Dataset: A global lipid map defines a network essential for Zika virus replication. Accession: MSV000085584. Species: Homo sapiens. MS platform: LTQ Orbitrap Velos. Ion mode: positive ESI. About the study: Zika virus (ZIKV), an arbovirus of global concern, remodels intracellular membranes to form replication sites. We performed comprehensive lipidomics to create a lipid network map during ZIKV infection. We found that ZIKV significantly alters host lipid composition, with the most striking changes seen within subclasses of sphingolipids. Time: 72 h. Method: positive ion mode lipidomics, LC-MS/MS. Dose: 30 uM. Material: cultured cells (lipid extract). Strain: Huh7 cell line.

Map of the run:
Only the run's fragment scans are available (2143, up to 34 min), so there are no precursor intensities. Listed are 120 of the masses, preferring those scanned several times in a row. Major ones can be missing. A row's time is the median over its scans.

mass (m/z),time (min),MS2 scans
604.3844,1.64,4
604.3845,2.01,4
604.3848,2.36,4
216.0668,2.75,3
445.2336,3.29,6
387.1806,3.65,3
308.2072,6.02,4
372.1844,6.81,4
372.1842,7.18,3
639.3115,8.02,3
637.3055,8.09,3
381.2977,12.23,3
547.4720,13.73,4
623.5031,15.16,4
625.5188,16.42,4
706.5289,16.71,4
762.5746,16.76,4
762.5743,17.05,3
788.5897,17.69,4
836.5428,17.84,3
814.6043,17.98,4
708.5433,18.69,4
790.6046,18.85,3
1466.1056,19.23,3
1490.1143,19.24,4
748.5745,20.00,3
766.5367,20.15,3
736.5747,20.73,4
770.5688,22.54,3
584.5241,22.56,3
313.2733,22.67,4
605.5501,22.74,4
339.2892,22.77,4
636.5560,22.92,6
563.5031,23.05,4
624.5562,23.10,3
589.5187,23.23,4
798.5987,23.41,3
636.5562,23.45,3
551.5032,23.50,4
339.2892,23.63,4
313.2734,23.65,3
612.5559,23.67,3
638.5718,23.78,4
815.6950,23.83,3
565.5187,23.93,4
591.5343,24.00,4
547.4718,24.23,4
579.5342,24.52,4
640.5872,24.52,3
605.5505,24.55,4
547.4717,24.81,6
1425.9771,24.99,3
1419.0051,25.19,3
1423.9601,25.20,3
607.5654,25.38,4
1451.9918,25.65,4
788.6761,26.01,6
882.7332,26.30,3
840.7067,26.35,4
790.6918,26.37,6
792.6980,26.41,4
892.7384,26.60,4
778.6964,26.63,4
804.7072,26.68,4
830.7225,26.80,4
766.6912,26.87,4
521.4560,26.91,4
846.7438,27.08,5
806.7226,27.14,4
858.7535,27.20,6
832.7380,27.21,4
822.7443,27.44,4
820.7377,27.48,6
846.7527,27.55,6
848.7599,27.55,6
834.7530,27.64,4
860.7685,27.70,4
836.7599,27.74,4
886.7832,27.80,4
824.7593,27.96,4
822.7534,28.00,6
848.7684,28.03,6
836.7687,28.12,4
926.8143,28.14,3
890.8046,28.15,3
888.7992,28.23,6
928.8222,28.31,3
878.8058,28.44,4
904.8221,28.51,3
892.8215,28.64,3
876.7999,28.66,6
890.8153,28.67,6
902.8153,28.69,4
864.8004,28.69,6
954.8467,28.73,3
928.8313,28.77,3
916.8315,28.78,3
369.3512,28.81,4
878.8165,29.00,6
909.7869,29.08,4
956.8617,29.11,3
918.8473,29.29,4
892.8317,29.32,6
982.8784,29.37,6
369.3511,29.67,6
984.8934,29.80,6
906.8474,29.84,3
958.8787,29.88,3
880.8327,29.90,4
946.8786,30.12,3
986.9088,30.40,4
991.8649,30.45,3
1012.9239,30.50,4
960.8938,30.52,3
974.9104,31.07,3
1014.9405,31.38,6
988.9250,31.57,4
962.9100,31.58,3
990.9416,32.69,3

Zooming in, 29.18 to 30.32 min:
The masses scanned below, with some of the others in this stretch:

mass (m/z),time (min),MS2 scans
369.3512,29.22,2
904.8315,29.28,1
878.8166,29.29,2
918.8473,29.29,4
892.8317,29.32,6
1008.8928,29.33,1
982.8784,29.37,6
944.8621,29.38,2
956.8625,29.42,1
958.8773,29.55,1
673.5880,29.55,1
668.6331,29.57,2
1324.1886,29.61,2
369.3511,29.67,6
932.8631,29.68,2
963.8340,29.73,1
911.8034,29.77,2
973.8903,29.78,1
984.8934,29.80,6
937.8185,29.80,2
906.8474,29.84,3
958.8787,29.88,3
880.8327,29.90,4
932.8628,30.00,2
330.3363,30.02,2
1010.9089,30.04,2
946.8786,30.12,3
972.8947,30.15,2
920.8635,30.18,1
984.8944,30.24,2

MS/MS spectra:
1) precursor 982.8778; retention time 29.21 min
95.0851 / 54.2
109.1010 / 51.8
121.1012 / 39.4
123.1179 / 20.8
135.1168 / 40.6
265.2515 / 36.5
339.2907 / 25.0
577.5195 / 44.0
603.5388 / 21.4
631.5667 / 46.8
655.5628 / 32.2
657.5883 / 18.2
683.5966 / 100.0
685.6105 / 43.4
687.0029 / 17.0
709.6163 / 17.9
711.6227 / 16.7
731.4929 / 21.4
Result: Level 3: TG 60:5 | C63H112O6 | [M+NH4]+. Sum composition; the individual chains are not resolved.
Peaks: 709.6163 C47H81O4+; 685.6105 C45H81O4+; 683.5966 C45H79O4+; 631.5667 C41H75O4+; 577.5195 C37H69O4+; 339.2907 C21H39O3+; 135.1168 C10H15+; 123.1179 C9H15+; 121.1012 C9H13+; 109.1010 C8H13+; 95.0851 C7H11+

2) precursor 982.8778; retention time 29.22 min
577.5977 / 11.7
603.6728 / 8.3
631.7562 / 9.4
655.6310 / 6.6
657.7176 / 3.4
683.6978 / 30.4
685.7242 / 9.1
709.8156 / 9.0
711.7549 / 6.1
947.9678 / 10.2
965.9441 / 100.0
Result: Ion formula probably C63H116NO6+. Some main peaks are unassigned, so the spectrum may be mixed.

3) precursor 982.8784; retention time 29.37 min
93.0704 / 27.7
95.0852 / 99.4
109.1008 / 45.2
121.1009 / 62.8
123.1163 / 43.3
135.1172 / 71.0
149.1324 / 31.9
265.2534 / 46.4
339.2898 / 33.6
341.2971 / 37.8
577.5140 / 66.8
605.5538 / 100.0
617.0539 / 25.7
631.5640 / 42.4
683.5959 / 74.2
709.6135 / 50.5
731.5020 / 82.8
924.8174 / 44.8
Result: Ion formula C63H116NO6+; adduct and structure open. Estimated probability 0.99. Class: Glycerolipids.
Peaks: 924.8174 C60H108O6+•; 709.6135 C47H81O4+; 683.5959 C45H79O4+; 631.5640 C41H75O4+; 605.5538 C42H71NO+•; 339.2898 C21H39O3+; 265.2534 C18H33O+; 149.1324 C11H17+; 135.1172 C10H15+; 123.1163 C9H15+; 121.1009 C9H13+; 109.1008 C8H13+; 95.0852 C7H11+; 93.0704 C7H9+

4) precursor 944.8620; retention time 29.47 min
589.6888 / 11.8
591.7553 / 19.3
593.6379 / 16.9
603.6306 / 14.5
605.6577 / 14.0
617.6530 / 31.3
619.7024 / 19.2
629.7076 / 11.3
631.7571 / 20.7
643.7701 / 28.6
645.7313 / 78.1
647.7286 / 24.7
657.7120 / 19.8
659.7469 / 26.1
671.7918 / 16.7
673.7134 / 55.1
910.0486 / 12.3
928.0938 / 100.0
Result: Ion formula probably C60H114NO6+.

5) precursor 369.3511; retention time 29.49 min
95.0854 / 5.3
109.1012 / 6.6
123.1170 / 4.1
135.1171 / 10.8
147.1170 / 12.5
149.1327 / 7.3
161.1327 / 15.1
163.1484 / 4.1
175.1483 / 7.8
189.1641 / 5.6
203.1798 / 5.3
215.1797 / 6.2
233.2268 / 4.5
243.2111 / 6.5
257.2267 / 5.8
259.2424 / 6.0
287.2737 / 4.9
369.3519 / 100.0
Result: Ion formula C27H45+; adduct and structure open. Estimated probability 1.00. Class: Steroids and steroid derivatives.
Peaks: 369.3519 C27H45+ precursor; 287.2737 C21H35+; 259.2424 C19H31+; 257.2267 C19H29+; 243.2111 C18H27+; 233.2268 C17H29+; 215.1797 C16H23+; 203.1798 C15H23+; 189.1641 C14H21+; 175.1483 C13H19+; 163.1484 C12H19+; 161.1327 C12H17+; 149.1327 C11H17+; 147.1170 C11H15+; 135.1171 C10H15+; 123.1170 C9H15+; 109.1012 C8H13+; 95.0854 C7H11+

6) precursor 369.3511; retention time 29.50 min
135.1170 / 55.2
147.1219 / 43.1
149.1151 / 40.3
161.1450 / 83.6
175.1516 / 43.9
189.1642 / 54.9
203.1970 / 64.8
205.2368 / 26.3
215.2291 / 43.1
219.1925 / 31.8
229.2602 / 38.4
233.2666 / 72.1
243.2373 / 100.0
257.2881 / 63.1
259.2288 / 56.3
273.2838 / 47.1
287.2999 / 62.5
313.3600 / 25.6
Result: Ion formula C27H45+; adduct and structure open. This scan alone may not settle the call. Some main peaks are unassigned, so the spectrum may be mixed.

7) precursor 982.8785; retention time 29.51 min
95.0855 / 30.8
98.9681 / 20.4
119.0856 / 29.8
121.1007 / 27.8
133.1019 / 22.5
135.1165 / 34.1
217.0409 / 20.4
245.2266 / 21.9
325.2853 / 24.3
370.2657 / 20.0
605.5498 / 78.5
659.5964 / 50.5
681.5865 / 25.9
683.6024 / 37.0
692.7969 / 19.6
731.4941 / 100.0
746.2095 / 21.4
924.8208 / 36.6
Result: Lipid: TG 60:5 (C63H112O6, [M+NH4]+). Only the total of carbons and double bonds is known.
Peaks: 659.5964 C43H79O4+; 605.5498 C39H73O4+; 370.2657 C28H34+•; 245.2266 C18H29+; 135.1165 C10H15+; 133.1019 C10H13+; 121.1007 C9H13+; 119.0856 C9H11+; 95.0855 C7H11+

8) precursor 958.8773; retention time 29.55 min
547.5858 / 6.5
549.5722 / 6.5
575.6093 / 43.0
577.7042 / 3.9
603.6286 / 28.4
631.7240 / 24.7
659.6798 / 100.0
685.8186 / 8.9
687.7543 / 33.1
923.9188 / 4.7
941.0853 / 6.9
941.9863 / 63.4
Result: Ion formula probably C61H116NO6+.

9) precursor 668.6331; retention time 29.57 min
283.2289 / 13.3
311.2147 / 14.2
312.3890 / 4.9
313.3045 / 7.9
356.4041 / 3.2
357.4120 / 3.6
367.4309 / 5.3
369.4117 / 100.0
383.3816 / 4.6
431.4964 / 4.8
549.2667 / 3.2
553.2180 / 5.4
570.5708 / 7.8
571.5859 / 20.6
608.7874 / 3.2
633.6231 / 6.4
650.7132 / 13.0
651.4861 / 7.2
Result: Ion formula probably C45H82NO2+. This scan alone may not settle the call.

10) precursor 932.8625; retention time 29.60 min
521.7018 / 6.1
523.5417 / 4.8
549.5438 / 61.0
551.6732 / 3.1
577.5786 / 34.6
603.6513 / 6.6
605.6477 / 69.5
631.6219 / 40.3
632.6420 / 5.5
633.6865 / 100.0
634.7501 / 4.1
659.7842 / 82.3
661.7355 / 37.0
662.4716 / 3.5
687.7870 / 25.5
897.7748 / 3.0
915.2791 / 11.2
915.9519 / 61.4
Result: Ion formula probably C59H114NO6+.

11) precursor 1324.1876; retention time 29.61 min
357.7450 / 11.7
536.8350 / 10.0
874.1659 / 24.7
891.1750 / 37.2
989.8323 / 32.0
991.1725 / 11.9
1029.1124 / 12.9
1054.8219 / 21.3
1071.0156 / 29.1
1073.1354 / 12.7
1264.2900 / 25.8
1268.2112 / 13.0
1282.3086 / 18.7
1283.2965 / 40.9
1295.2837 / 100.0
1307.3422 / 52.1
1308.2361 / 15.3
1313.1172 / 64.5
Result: Ion formula probably C90H156NaO4+. This ion alone may not settle the call. Some main peaks are unassigned, so the spectrum may be mixed.

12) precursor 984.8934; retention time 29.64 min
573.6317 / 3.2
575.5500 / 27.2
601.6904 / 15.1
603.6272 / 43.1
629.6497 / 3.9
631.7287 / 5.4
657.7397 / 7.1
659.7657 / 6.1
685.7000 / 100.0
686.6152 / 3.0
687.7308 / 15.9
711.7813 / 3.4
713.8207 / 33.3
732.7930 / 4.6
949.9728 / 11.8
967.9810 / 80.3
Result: Ion formula probably C63H118NO6+.

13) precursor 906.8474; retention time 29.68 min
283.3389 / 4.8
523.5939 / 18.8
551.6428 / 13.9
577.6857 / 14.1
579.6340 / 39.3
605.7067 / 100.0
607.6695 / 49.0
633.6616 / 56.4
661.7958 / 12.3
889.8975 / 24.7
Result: Ion formula probably C57H112NO6+.

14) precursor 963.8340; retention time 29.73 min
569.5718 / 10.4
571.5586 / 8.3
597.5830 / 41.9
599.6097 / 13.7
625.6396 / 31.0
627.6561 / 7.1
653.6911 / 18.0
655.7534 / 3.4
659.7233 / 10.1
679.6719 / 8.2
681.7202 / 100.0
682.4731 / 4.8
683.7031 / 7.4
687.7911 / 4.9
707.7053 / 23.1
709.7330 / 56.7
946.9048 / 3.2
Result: Ion formula probably C61H112NaO6+. This scan alone may not settle the call.

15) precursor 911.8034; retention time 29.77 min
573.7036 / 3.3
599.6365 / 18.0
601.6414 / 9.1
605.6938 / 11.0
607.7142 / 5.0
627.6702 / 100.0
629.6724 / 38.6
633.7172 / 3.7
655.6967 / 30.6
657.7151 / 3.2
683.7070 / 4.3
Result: Ion formula C57H108NaO6+; adduct and structure open. This scan alone may not settle the call.

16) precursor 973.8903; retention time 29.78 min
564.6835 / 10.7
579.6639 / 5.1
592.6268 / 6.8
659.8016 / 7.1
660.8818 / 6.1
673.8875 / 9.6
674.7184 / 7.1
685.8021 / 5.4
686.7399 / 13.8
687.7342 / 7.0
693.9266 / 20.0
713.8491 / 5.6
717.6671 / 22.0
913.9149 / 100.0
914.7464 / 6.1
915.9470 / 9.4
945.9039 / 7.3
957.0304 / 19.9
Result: Ion formula probably C61H117N2O6+. This ion alone may not settle the call.

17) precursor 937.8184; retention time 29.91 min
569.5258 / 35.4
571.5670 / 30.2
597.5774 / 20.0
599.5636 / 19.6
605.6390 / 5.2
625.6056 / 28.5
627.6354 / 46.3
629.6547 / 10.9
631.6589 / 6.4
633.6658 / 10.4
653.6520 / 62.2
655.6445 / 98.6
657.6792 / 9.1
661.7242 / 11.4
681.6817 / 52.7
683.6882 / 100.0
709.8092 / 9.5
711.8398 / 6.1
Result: Ion formula probably C59H110NaO6+. This ion alone may not settle the call.

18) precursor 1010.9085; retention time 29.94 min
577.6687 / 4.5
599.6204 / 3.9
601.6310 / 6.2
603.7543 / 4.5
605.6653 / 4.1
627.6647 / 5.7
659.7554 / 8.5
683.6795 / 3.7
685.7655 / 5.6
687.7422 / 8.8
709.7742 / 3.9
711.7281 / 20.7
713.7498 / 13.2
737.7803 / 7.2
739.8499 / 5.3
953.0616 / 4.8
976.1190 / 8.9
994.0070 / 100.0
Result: Ion formula probably C65H120NO6+. Some main peaks are unassigned, so the spectrum may be mixed.

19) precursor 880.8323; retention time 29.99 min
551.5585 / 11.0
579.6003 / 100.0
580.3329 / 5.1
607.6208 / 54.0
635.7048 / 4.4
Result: Ion formula C55H110NO6+; adduct and structure open. This scan alone may not settle the call.

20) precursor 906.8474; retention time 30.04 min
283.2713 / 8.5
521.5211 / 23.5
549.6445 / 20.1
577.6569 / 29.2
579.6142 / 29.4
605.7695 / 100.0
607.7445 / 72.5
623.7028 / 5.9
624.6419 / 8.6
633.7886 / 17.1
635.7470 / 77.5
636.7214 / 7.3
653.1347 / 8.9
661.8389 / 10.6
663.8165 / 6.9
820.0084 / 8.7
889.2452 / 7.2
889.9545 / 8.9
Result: Ion formula probably C57H112NO6+.

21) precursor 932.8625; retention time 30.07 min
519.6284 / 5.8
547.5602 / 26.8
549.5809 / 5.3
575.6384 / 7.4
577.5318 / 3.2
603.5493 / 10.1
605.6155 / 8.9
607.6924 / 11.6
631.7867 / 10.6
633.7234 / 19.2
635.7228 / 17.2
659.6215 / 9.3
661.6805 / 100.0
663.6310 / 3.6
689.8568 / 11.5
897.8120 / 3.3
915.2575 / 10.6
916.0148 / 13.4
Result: Ion formula probably C59H114NO6+.

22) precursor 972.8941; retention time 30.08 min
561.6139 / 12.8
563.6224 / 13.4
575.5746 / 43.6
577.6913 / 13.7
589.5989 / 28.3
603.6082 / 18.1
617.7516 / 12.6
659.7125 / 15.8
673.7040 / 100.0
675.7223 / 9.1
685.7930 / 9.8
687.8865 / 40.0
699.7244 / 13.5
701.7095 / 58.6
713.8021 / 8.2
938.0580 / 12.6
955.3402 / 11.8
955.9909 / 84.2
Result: Ion formula probably C62H118NO6+.

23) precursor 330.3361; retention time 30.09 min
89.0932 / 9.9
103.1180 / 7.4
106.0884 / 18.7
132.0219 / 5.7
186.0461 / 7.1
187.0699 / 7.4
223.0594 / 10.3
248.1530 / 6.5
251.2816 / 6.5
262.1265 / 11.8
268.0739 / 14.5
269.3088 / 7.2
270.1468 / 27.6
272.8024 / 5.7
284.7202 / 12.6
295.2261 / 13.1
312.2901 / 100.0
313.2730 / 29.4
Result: Ion formula probably C20H44NO2+.

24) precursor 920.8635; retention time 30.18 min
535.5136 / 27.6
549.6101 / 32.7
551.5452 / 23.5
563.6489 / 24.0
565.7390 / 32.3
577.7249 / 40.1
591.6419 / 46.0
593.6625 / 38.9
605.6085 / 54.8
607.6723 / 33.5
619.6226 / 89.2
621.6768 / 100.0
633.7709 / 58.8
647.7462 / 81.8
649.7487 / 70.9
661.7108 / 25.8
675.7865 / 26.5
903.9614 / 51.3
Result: Ion formula probably C58H114NO6+.

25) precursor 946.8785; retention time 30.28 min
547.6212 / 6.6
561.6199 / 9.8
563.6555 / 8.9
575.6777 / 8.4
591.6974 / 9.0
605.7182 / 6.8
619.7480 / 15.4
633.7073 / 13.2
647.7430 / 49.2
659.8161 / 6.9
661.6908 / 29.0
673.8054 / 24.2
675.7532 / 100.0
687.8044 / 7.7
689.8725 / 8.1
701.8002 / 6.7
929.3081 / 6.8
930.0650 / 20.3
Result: Ion formula probably C60H116NO6+.

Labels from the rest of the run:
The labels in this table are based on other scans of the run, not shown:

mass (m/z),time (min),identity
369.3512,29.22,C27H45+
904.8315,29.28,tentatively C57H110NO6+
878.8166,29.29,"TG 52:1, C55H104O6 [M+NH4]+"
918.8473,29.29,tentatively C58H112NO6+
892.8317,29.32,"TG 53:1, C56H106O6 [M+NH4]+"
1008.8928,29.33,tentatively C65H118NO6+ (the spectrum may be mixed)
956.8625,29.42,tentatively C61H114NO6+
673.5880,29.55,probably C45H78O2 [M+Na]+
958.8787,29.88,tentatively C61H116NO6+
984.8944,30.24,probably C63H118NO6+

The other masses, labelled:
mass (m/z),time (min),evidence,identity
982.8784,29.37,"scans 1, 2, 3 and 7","TG 60:5, C63H112O6 [M+NH4]+"
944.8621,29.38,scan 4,tentatively C60H114NO6+
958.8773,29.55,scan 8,tentatively C61H116NO6+
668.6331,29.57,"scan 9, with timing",probably [M+NH4]+ of the molecule that gives 673.5880 (C45H78O2)
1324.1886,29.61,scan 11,tentatively C90H156NaO4+ (the spectrum may be mixed)
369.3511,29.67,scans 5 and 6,C27H45+
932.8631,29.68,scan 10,tentatively C59H114NO6+
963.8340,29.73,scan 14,tentatively C61H112NaO6+
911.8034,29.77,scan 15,probably C57H108NaO6+
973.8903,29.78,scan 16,tentatively C61H117N2O6+
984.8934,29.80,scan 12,tentatively C63H118NO6+
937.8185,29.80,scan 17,tentatively C59H110NaO6+
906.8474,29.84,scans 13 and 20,tentatively C57H112NO6+
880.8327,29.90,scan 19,probably C55H110NO6+
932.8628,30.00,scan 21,tentatively C59H114NO6+
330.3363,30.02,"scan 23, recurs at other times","tentatively C20H44NO2+ (perhaps background, or a peak's tail)"
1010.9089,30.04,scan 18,tentatively C65H120NO6+ (the spectrum may be mixed)
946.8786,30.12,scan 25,tentatively C60H116NO6+
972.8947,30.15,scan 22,tentatively C62H118NO6+
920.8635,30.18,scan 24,tentatively C58H114NO6+

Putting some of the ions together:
- At 29.55 min, 2 masses probably come from one molecule, C45H78O2: 673.5880 [M+Na]+ and 668.6331 [M+NH4]+.